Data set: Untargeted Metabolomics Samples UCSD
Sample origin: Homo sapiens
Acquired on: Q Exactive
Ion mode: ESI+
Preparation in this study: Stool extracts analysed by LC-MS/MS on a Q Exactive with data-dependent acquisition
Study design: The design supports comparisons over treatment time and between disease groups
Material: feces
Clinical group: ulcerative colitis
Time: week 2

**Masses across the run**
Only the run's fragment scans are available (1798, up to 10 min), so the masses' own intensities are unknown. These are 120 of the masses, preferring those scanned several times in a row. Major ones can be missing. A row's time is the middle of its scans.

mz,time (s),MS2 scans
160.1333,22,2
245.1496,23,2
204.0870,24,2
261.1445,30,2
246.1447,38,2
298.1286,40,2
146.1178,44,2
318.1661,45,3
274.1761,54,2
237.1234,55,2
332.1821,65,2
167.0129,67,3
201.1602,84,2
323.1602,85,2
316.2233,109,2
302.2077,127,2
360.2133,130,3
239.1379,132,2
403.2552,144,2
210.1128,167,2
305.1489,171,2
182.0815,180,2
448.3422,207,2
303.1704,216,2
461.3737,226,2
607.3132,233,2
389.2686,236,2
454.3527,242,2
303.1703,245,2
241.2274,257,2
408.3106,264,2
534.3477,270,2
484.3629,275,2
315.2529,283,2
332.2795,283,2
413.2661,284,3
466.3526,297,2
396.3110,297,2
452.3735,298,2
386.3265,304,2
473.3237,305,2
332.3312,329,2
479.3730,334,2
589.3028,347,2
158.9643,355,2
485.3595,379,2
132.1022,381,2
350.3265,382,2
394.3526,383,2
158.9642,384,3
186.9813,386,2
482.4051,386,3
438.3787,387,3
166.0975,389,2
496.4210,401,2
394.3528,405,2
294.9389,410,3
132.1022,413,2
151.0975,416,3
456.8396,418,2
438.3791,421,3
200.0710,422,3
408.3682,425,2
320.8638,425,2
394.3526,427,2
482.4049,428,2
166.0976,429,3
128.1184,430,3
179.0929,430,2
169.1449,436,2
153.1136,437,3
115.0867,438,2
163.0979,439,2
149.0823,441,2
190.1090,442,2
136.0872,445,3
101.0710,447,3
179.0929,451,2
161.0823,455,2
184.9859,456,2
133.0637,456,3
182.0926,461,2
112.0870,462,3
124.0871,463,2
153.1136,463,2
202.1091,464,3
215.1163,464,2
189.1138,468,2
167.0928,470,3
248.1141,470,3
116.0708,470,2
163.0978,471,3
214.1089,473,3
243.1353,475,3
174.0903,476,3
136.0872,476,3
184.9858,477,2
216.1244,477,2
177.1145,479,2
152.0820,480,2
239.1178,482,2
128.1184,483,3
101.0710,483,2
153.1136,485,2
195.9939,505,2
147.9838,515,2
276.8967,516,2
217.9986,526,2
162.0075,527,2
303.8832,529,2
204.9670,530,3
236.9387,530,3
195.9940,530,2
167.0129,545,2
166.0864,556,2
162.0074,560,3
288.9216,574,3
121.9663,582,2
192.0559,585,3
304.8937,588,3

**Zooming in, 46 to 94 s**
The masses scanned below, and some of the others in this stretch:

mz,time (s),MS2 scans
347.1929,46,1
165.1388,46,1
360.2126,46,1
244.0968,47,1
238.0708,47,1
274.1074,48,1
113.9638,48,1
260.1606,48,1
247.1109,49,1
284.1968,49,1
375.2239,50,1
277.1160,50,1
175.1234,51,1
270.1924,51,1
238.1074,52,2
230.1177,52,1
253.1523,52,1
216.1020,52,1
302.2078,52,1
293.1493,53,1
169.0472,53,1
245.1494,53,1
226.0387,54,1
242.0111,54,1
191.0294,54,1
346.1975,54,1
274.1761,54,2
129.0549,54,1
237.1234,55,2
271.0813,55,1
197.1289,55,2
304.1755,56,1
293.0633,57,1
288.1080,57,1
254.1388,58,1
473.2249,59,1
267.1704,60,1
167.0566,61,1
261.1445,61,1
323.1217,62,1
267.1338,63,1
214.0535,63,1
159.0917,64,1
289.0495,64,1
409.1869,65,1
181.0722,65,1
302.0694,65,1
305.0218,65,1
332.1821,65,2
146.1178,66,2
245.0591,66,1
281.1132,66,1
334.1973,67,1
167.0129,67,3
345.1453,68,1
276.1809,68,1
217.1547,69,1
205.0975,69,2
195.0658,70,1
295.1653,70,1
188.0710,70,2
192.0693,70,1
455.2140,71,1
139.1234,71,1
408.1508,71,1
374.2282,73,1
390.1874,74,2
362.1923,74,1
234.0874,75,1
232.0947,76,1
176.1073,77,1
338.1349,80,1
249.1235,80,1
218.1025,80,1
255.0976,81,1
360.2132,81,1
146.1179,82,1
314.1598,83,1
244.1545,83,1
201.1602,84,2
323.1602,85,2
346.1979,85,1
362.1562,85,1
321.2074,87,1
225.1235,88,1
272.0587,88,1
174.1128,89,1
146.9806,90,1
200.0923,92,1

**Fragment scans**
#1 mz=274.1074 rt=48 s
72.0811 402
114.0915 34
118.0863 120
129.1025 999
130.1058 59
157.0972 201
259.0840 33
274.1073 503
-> By mass alone: 157.0972 C7H13N2O2+, 129.1025 C6H13N2O+, 118.0863 C5H12NO2+, 72.0811 C4H10N+. Formula: undetermined. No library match.

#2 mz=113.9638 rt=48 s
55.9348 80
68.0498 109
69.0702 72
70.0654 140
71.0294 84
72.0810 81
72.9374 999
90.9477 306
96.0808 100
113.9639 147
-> Likely iron adduct ion: FeC2H4NO+.

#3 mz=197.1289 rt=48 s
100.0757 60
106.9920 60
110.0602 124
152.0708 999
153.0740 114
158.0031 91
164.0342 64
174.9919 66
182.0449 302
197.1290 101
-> Ion formula probably C10H17N2O2+.
Chance of each structure for C10H13NO2 [M+NH4]+:
- Salsolinol, CC1NCCc2cc(O)c(O)cc21 0.36
- 3,4-Methylenedioxyamphetamine (MDA), CC(N)Cc1ccc2c(c1)OCO2 0.03
- something else 0.61
Peaks:
- 197.1290: C10H17N2O2+ (precursor)
- 152.0708: C8H10NO2+ (C2H7N lost)
- 110.0602: C6H8NO+ (C4H9NO lost)
- 100.0757: C5H10NO+ (C5H7NO lost)

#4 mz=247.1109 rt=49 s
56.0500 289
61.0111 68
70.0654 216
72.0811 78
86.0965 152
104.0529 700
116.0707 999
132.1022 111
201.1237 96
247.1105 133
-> Likely Methionylproline, CSCCC(N)C(=O)N1CCCC1C(=O)O or a close isomer (C10H18N2O3S, [M+H]+). Likely class: Carboxylic acids and derivatives.
Peaks:
- 247.1105: C10H19N2O3S+ (precursor)
- 201.1237: C9H17N2O3+ (CH2S lost)
- 132.1022: C6H14NO2+
- 116.0707: C5H10NO2+
- 104.0529: C4H10NS+
- 86.0965: C5H12N+
- 72.0811: C4H10N+
- 70.0654: C4H8N+
- 61.0111: C2H5S+
- 56.0500: C3H6N+

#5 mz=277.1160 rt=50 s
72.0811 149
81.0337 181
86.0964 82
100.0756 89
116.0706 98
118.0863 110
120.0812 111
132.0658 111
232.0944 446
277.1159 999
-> Tentatively pyrraline, NC(CCCCn1c(C=O)ccc1CO)C(=O)O (C12H18N2O4, [M+Na]+). Likely class: Carboxylic acids and derivatives. This ion alone may not settle the call.
Peaks:
- 277.1159: C12H18N2NaO4+ (precursor)
- 232.0944: C11H15NNaO3+ (CH3NO lost)
- 132.0658: C5H10NO3+
- 120.0812: C8H10N+
- 118.0863: C5H12NO2+
- 116.0706: C5H10NO2+
- 100.0756: C5H10NO+
- 86.0964: C5H12N+
- 81.0337: C5H5O+
- 72.0811: C4H10N+

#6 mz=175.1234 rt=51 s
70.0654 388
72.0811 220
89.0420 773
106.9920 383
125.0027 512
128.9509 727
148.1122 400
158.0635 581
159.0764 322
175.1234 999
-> Ion formula C11H15N2+; adduct and structure open. Possibly formed in the source. Much of the strong signal is not assigned to this ion.

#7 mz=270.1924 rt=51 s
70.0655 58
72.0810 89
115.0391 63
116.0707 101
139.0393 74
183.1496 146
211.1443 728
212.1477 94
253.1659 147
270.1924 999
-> C12H24N5O2+; most likely C12H23N5O2 as [M+H]+. No structure assigned.
Chance of each structure for C12H23N5O2 [M+H]+:
- cyclo(L-Leu-Arg), CC(C)CC1NC(=O)C(CCCNC(=N)N)NC1=O 0.36
- CCC(C)C1NC(=O)C(CCCNC(=N)N)NC1=O (in silico) 0.08
- something else 0.56
Peaks:
- 270.1924: C12H24N5O2+ (precursor)
- 253.1659: C12H21N4O2+ (NH3 lost)
- 211.1443: C11H19N2O2+ (CH5N3 lost)
- 183.1496: C10H19N2O+ (C2H5N3O lost)
- 116.0707: C5H10NO2+
- 72.0810: C4H10N+
- 70.0655: C4H8N+

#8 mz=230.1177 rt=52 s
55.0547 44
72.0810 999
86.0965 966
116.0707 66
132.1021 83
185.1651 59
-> Ion formula probably C14H16NO2+.
Peaks:
- 116.0707: C5H10NO2+
- 72.0810: C4H10N+
- 55.0547: C4H7+

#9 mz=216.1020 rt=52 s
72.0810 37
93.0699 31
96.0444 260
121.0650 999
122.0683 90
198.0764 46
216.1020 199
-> C13H14NO2+; most likely C13H13NO2 as [M+H]+. No structure assigned.
Chance of each structure for C13H14NO2 [M]+:
- Oc1ccc(CC[n+]2cccc(O)c2)cc1 (in silico) 0.19
- something else 0.81
Peaks:
- 216.1020: C13H14NO2+ (precursor)
- 121.0650: C8H9O+ (C5H5NO lost)
- 96.0444: C5H6NO+

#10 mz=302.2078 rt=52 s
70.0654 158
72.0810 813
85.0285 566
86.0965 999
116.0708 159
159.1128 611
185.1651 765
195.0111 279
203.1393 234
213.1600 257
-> Ion formula probably C14H28N3O4+.
Chance of each structure for C14H27N3O4 [M+H]+:
- Val-Leu-Ala, CC(C)CC(NC(=O)C(N)C(C)C)C(=O)NC(C)C(=O)O 0.19
- Ile-Val-Ala, CCC(C)C(N)C(=O)NC(C(=O)NC(C)C(=O)O)C(C)C 0.07
- Val-Ile-Ala, CCC(C)C(NC(=O)C(N)C(C)C)C(=O)NC(C)C(=O)O 0.06
- Val-Ala-Leu, CC(C)CC(NC(=O)C(C)NC(=O)C(N)C(C)C)C(=O)O 0.04
- something else 0.64
Peaks:
- 213.1600: C11H21N2O2+ (C3H7NO2 lost)
- 203.1393: C9H19N2O3+ (C5H9NO lost)
- 185.1651: C10H21N2O+
- 159.1128: C7H15N2O2+
- 116.0708: C5H10NO2+
- 86.0965: C5H12N+
- 85.0285: C4H5O2+
- 72.0810: C4H10N+
- 70.0654: C4H8N+

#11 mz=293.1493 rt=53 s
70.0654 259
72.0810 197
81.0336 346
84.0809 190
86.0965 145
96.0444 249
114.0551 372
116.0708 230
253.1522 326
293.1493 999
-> Ion formula probably C15H21N2O4+. The call may need more than this one scan.
Peaks:
- 293.1493: C15H21N2O4+ (precursor)
- 116.0708: C5H10NO2+
- 114.0551: C5H8NO2+
- 96.0444: C5H6NO+
- 86.0965: C5H12N+
- 84.0809: C5H10N+
- 81.0336: C5H5O+
- 72.0810: C4H10N+
- 70.0654: C4H8N+

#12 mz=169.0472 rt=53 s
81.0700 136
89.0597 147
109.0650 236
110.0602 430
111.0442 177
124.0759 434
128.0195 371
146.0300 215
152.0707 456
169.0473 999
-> Ion formula probably C6H10NaO4+. Much of the strong signal is not assigned to this ion.

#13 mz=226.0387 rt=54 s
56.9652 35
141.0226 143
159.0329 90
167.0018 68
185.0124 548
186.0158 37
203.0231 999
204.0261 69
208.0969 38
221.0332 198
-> Likely metal adduct ion.

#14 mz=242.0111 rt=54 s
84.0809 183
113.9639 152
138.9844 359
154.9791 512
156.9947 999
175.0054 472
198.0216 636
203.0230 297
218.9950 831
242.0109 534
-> Likely iron adduct ion: FeC8H12NO4+.

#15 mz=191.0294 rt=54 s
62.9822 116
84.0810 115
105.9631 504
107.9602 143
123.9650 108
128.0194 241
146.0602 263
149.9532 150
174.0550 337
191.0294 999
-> Formula: undetermined. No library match.

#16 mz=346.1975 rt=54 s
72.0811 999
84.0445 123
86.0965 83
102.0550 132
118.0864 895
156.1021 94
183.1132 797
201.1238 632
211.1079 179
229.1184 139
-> Tentatively Glu-Val-Val, CC(C)C(NC(=O)C(NC(=O)C(N)CCC(=O)O)C(C)C)C(=O)O or a related isomer (C15H27N3O6, [M+H]+). Likely class: Polypeptides.
Peaks:
- 229.1184: C10H17N2O4+
- 211.1079: C10H15N2O3+
- 201.1238: C9H17N2O3+
- 183.1132: C9H15N2O2+
- 156.1021: C8H14NO2+
- 118.0864: C5H12NO2+
- 102.0550: C4H8NO2+
- 86.0965: C5H12N+
- 84.0445: C4H6NO+
- 72.0811: C4H10N+

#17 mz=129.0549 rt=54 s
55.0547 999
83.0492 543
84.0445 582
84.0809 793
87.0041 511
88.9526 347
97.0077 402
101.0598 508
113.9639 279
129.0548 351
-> Mass differences fit CO to 101.0598, CH2O2 to 83.0492, C2H2O3 to 55.0547. By mass alone: 101.0598 C5H9O2+, 84.0445 C4H6NO+, 83.0492 C5H7O+, 55.0547 C4H7+. Often a marker: 84.0445 (glutamate or glutamine fragment); isomers are possible. Formula: undetermined. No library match.

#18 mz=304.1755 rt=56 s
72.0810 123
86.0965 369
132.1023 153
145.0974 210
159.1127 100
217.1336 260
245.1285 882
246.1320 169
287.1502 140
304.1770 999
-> Ion formula probably C15H22N5O2+.
Peaks:
- 304.1770: C15H22N5O2+ (precursor)
- 287.1502: C15H19N4O2+ (NH3 lost)
- 245.1285: C14H17N2O2+ (CH5N3 lost)
- 217.1336: C13H17N2O+ (C2H5N3O lost)
- 159.1127: C7H15N2O2+
- 145.0974: C6H13N2O2+
- 132.1023: C6H14NO2+
- 86.0965: C5H12N+
- 72.0810: C4H10N+

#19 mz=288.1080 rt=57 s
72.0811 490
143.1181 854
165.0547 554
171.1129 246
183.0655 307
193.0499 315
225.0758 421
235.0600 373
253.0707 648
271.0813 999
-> Ion formula C12H18NO7+; adduct and structure open.
Peaks:
- 271.0813: C12H15O7+ (NH3 lost)
- 253.0707: C12H13O6+ (H2O + NH3 lost)
- 235.0600: C12H11O5+ (2 H2O + NH3 lost)
- 225.0758: C11H13O5+ (CH5NO2 lost)
- 193.0499: C10H9O4+
- 183.0655: C9H11O4+
- 165.0547: C9H9O3+

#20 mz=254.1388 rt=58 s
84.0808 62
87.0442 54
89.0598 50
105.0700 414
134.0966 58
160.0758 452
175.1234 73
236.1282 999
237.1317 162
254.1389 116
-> C13H20NO4+; most likely C13H19NO4 as [M+H]+. No structure assigned.
Peaks:
- 254.1389: C13H20NO4+ (precursor)
- 236.1282: C13H18NO3+ (H2O lost)
- 160.0758: C10H10NO+
- 134.0966: C9H12N+
- 105.0700: C8H9+
- 89.0598: C4H9O2+
- 87.0442: C4H7O2+
- 84.0808: C5H10N+

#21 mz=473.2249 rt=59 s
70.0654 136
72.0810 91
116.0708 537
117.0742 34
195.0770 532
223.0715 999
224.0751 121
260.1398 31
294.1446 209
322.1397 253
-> By mass alone: 116.0708 C5H10NO2+, 72.0810 C4H10N+, 70.0654 C4H8N+. Ranked ion formulas (unconfirmed): C20H33N4O9+ 0.14. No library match.

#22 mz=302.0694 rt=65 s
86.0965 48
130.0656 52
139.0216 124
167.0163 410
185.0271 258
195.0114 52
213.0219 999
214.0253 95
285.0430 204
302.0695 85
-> Ion formula C12H16NO6S+; adduct and structure open. Likely class: Carboxylic acids and derivatives.
Peaks:
- 302.0695: C12H16NO6S+ (precursor)
- 285.0430: C12H13O6S+ (NH3 lost)
- 213.0219: C9H9O4S+ (C3H7NO2 lost)
- 195.0114: C9H7O3S+
- 185.0271: C8H9O3S+
- 167.0163: C8H7O2S+
- 139.0216: C7H7OS+
- 130.0656: C9H8N+
- 86.0965: C5H12N+

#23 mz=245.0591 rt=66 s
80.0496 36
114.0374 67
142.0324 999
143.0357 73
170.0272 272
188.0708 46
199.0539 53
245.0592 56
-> C9H13N2O4S+; most likely C9H12N2O4S as [M+H]+. No structure assigned.
Chance of each structure for C9H12N2O4S [M+H]+:
- O=C(O)CNC(=O)C1CSC2CCC(=O)N21 (in silico) 0.13
- Cc1sc(=O)n(CC(=O)NCC(=O)O)c1C 0.06
- something else 0.81
Peaks:
- 245.0592: C9H13N2O4S+ (precursor)
- 199.0539: C8H11N2O2S+ (CH2O2 lost)
- 170.0272: C7H8NO2S+ (C2H5NO2 lost)
- 142.0324: C6H8NOS+
- 114.0374: C5H8NS+

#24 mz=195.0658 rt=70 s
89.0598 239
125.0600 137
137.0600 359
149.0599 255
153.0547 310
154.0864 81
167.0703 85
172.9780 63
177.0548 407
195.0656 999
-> Ion formula C10H11O4+; adduct and structure open.
Peaks:
- 195.0656: C10H11O4+ (precursor)
- 177.0548: C10H9O3+ (H2O lost)
- 167.0703: C9H11O3+ (CO lost)
- 153.0547: C8H9O3+ (C2H2O lost)
- 149.0599: C9H9O2+ (CH2O2 lost)
- 137.0600: C8H9O2+ (C2H2O2 lost)
- 125.0600: C7H9O2+ (C3H2O2 lost)

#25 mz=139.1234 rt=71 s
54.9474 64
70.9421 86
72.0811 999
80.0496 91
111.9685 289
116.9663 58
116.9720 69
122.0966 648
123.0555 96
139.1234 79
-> C8H15N2+; most likely C8H14N2 as [M+H]+. No structure assigned.
Chance of each structure for C8H14N2 [M+H]+:
- 4-pyrrol-1-ylbutan-1-amine, NCCCCn1cccc1 0.41
- something else 0.59
Peaks:
- 139.1234: C8H15N2+ (precursor)
- 122.0966: C8H12N+ (NH3 lost)
- 80.0496: C5H6N+ (C3H9N lost)
- 72.0811: C4H10N+ (C4H5N lost)

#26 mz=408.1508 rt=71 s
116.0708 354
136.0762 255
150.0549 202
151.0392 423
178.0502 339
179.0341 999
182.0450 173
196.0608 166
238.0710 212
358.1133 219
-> C16H26NO11+; most likely C16H25NO11 as [M+H]+. No structure assigned. Likely class: Organooxygen compounds.
Chance of each structure for C16H25NO11 [M+H]+:
- COC1(C(=O)O)CC(O)C(NC(C)=O)C(C(OC(C)=O)C(O)COC(C)=O)O1 (in silico) 0.06
- COC1(C(=O)O)CC(OC(C)=O)C(NC(C)=O)C(C(O)C(O)COC(C)=O)O1 0.03
- COC(COC(C)=O)C(OC(C)=O)C1OC(O)(C(=O)O)CC(O)C1NC(C)=O (in silico) 0.03
- something else 0.88
Peaks:
- 358.1133: C15H20NO9+
- 196.0608: C9H10NO4+
- 182.0450: C8H8NO4+
- 179.0341: C9H7O4+
- 178.0502: C9H8NO3+
- 151.0392: C8H7O3+
- 150.0549: C8H8NO2+
- 136.0762: C8H10NO+
- 116.0708: C5H10NO2+

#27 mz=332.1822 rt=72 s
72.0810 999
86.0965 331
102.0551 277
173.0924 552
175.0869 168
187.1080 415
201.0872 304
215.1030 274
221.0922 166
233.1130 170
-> C14H26N3O6+; most likely C14H25N3O6 as [M+H]+. No structure assigned.
Peaks:
- 233.1130: C9H17N2O5+ (C5H9NO lost)
- 221.0922: C11H13N2O3+
- 215.1030: C9H15N2O4+
- 201.0872: C8H13N2O4+
- 187.1080: C8H15N2O3+
- 175.0869: C10H11N2O+
- 173.0924: C7H13N2O3+
- 102.0551: C4H8NO2+
- 86.0965: C5H12N+
- 72.0810: C4H10N+

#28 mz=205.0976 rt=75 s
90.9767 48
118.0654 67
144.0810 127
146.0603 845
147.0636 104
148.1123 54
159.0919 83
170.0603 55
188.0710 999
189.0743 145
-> [M+H]+ of C11H12N2O2. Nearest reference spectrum Tryptophan, NC(Cc1c[nH]c2ccccc12)C(=O)O; the fit is partial, so an isomer is as likely. Alternative with the same formula: O=C(O)CNCc1c[nH]c2ccccc12. Class: Organoheterocyclic compounds / Indoles and derivatives.
Peaks:
- 188.0710: C11H10NO2+ (NH3 lost)
- 170.0603: C11H8NO+ (H2O + NH3 lost)
- 159.0919: C10H11N2+ (CH2O2 lost)
- 146.0603: C9H8NO+ (C2H5NO lost)
- 144.0810: C10H10N+ (CH3NO2 lost)
- 118.0654: C8H8N+ (C3H5NO2 lost)

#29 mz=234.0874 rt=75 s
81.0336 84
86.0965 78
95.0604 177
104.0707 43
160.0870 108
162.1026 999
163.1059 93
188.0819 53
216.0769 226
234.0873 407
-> Ion formula C11H12N3O3+; adduct and structure open.
Chance of each structure for C11H11N3O3 [M+H]+:
- O=Cc1cccn1C(Cc1cnc[nH]1)C(=O)O (in silico) 0.16
- something else 0.84
Peaks:
- 234.0873: C11H12N3O3+ (precursor)
- 216.0769: C11H10N3O2+ (H2O lost)
- 188.0819: C10H10N3O+ (CH2O2 lost)
- 162.1026: C9H12N3+ (C2O3 lost)
- 160.0870: C9H10N3+ (C2H2O3 lost)
- 95.0604: C5H7N2+
- 81.0336: C5H5O+

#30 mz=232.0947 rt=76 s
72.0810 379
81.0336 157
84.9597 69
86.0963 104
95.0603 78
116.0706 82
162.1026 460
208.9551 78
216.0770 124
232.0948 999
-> Ion formula probably C11H15NNaO3+. This ion alone may not settle the call.
Peaks:
- 232.0948: C11H15NNaO3+ (precursor)
- 116.0706: C5H10NO2+
- 86.0963: C5H12N+
- 81.0336: C5H5O+
- 72.0810: C4H10N+

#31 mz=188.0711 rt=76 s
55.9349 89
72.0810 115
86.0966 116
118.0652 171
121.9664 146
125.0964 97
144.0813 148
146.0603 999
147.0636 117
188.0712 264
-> Comes out with scan 28, and the two masses fit one molecule, C11H12N2O2, as [M+H]+ there and [M+H-NH3]+ here. The ion is then C11H10NO2+.
Peaks:
- 188.0712: C11H10NO2+ (precursor)
- 146.0603: C9H8NO+ (C2H2O lost)
- 144.0813: C10H10N+ (CO2 lost)
- 118.0652: C8H8N+ (C3H2O2 lost)

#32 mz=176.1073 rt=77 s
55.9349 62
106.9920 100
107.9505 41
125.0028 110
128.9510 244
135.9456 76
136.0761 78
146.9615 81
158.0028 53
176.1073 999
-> By mass alone: 136.0761 C8H10NO+. Often a marker: 136.0761 (tyrosine immonium); isomers are possible. Formula: undetermined. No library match.

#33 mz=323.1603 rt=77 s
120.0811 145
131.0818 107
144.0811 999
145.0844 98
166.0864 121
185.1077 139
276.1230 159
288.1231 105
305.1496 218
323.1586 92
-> C16H23N2O5+; most likely C16H22N2O5 as [M+H]+. No structure assigned.
Peaks:
- 323.1586: C16H23N2O5+ (precursor)
- 305.1496: C16H21N2O4+ (H2O lost)
- 288.1231: C16H18NO4+ (H2O + NH3 lost)
- 276.1230: C15H18NO4+ (CH5NO lost)
- 185.1077: C12H13N2+
- 166.0864: C9H12NO2+
- 144.0811: C10H10N+
- 131.0818: C5H11N2O2+
- 120.0811: C8H10N+

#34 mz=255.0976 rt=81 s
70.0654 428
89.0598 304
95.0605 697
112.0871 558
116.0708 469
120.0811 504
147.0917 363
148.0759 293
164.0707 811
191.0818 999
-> Ion formula C11H15N2O5+; adduct and structure open.
Peaks:
- 191.0818: C10H11N2O2+ (CH2O2 + H2O lost)
- 164.0707: C9H10NO2+ (C2H5NO3 lost)
- 148.0759: C9H10NO+
- 147.0917: C9H11N2+
- 120.0811: C8H10N+
- 116.0708: C5H10NO2+
- 95.0605: C5H7N2+
- 89.0598: C4H9O2+
- 70.0654: C4H8N+

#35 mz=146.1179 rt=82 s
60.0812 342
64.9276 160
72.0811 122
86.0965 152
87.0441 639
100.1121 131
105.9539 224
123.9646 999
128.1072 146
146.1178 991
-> Ion formula C7H16NO2+; adduct and structure open.
Peaks:
- 146.1178: C7H16NO2+ (precursor)
- 128.1072: C7H14NO+ (H2O lost)
- 100.1121: C6H14N+ (CH2O2 lost)
- 87.0441: C4H7O2+ (C3H9N lost)
- 86.0965: C5H12N+ (C2H4O2 lost)
- 72.0811: C4H10N+ (C3H6O2 lost)
- 60.0812: C3H10N+ (C4H6O2 lost)

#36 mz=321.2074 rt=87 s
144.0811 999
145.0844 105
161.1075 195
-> Ion formula C20H25N4+; adduct and structure open. Likely class: Indoles and derivatives.
Peaks:
- 161.1075: C10H13N2+
- 144.0811: C10H10N+

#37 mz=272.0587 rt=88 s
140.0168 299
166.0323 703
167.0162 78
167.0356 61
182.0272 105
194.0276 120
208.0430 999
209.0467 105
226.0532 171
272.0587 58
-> C11H14NO5S+; most likely C11H13NO5S as [M+H]+. No structure assigned.
Chance of each structure for C11H13NO5S [M+H]+:
- CC(=O)Nc1ccc(O)c(SCC(O)C(=O)O)c1 (in silico) 0.22
- something else 0.78
Peaks:
- 272.0587: C11H14NO5S+ (precursor)
- 226.0532: C10H12NO3S+ (CH2O2 lost)
- 208.0430: C10H10NO2S+ (CH2O2 + H2O lost)
- 194.0276: C9H8NO2S+ (C2H6O3 lost)
- 182.0272: C8H8NO2S+ (C3H6O3 lost)
- 167.0162: C8H7O2S+
- 166.0323: C8H8NOS+
- 140.0168: C6H6NOS+

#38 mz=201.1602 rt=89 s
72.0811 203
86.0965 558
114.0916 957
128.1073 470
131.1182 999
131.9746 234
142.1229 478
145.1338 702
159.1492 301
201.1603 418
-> C10H21N2O2+; most likely C10H20N2O2 as [M+H]+. No structure assigned.
Peaks:
- 201.1603: C10H21N2O2+ (precursor)
- 159.1492: C8H19N2O+ (C2H2O lost)
- 145.1338: C7H17N2O+ (C3H4O lost)
- 142.1229: C8H16NO+ (C2H5NO lost)
- 131.1182: C6H15N2O+ (C4H6O lost)
- 128.1073: C7H14NO+ (C3H7NO lost)
- 114.0916: C6H12NO+ (C4H9NO lost)
- 86.0965: C5H12N+
- 72.0811: C4H10N+

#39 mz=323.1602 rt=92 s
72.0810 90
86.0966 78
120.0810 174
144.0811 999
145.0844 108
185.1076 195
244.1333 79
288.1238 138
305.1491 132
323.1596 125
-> C16H23N2O5+; most likely C16H22N2O5 as [M+H]+. No structure assigned.
Peaks:
- 323.1596: C16H23N2O5+ (precursor)
- 305.1491: C16H21N2O4+ (H2O lost)
- 288.1238: C16H18NO4+ (H2O + NH3 lost)
- 244.1333: C15H18NO2+ (CH5NO3 lost)
- 185.1076: C12H13N2+
- 144.0811: C10H10N+
- 120.0810: C8H10N+
- 86.0966: C5H12N+
- 72.0810: C4H10N+

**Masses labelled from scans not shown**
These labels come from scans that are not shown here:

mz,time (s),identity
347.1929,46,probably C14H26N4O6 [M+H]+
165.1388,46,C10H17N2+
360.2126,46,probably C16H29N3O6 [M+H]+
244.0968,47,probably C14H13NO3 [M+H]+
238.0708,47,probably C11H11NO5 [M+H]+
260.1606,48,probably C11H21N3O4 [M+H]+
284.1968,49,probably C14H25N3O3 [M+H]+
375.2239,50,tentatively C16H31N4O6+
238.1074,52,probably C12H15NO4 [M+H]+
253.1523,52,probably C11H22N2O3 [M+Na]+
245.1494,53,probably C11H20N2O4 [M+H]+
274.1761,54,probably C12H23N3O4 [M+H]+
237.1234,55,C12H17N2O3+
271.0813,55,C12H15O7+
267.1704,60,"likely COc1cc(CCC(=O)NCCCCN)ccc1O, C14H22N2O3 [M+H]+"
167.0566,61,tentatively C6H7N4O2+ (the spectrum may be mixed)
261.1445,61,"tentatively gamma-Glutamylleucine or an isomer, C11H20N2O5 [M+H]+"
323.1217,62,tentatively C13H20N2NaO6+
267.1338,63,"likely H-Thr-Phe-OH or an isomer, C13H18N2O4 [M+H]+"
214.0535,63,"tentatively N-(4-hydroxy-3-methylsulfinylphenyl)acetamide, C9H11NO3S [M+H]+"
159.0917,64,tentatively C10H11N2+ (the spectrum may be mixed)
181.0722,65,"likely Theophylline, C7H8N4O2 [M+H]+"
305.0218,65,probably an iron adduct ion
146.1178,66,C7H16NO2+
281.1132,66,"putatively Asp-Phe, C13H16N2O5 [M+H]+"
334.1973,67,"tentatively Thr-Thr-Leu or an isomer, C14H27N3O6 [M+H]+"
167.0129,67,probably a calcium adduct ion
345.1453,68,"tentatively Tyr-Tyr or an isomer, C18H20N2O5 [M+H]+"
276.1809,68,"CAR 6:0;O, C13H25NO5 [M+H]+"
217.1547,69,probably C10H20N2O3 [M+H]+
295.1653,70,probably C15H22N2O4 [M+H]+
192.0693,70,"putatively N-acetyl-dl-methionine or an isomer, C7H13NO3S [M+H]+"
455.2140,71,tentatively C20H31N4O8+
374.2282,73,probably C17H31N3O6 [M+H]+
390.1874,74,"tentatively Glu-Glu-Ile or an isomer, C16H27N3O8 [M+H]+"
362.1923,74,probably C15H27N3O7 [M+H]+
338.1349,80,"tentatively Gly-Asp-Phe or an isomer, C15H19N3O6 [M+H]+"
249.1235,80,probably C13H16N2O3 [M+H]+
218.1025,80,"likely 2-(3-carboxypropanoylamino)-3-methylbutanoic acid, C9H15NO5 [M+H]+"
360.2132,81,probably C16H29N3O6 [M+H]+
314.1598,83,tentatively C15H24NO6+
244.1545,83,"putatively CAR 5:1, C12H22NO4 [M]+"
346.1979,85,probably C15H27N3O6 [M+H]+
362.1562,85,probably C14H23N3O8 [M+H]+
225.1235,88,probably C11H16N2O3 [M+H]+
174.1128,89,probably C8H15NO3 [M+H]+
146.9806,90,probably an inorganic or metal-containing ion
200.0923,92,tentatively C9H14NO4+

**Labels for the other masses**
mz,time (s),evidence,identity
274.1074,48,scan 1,unknown
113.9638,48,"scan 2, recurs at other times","probably an iron adduct ion (perhaps background, or a peak's tail)"
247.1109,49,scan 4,"likely Methionylproline or an isomer, C10H18N2O3S [M+H]+"
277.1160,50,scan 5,"tentatively pyrraline, C12H18N2O4 [M+Na]+"
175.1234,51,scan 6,probably C11H15N2+ (the spectrum may be mixed)
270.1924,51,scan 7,probably C12H23N5O2 [M+H]+
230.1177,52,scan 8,tentatively C14H16NO2+
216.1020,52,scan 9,probably C13H13NO2 [M+H]+
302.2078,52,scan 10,tentatively C14H28N3O4+
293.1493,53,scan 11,tentatively C15H21N2O4+
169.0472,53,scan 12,tentatively C6H10NaO4+ (the spectrum may be mixed)
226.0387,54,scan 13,probably a metal adduct ion
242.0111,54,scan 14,probably an iron adduct ion
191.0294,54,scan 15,unknown
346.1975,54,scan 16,"tentatively Glu-Val-Val or an isomer, C15H27N3O6 [M+H]+"
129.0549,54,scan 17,unknown
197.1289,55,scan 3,tentatively C10H17N2O2+
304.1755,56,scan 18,tentatively C15H22N5O2+
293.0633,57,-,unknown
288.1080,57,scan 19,C12H18NO7+
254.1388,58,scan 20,probably C13H19NO4 [M+H]+
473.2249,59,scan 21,unknown
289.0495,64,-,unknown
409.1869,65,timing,probably [2M+H]+ of the molecule that gives 205.0975 (tentatively Tryptophan or an isomer)
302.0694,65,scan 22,C12H16NO6S+
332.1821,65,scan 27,probably C14H25N3O6 [M+H]+
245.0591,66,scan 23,probably C9H12N2O4S [M+H]+
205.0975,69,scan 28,"tentatively Tryptophan or an isomer, C11H12N2O2 [M+H]+"
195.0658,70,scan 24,C10H11O4+
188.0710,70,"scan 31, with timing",probably [M+H-NH3]+ of the molecule that gives 205.0975 (tentatively Tryptophan or an isomer)
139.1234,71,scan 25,probably C8H14N2 [M+H]+
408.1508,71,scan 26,probably C16H25NO11 [M+H]+
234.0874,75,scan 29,C11H12N3O3+
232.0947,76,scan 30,tentatively C11H15NNaO3+
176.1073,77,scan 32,unknown
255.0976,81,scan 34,C11H15N2O5+
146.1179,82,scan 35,C7H16NO2+
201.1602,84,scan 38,probably C10H20N2O2 [M+H]+
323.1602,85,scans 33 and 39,probably C16H22N2O5 [M+H]+
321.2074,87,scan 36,C20H25N4+
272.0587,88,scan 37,probably C11H13NO5S [M+H]+

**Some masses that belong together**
- At 69 s, 3 masses probably come from one molecule, tentatively Tryptophan or an isomer (C11H12N2O2): 205.0975 [M+H]+, 409.1869 [2M+H]+ and 188.0710 [M+H-NH3]+.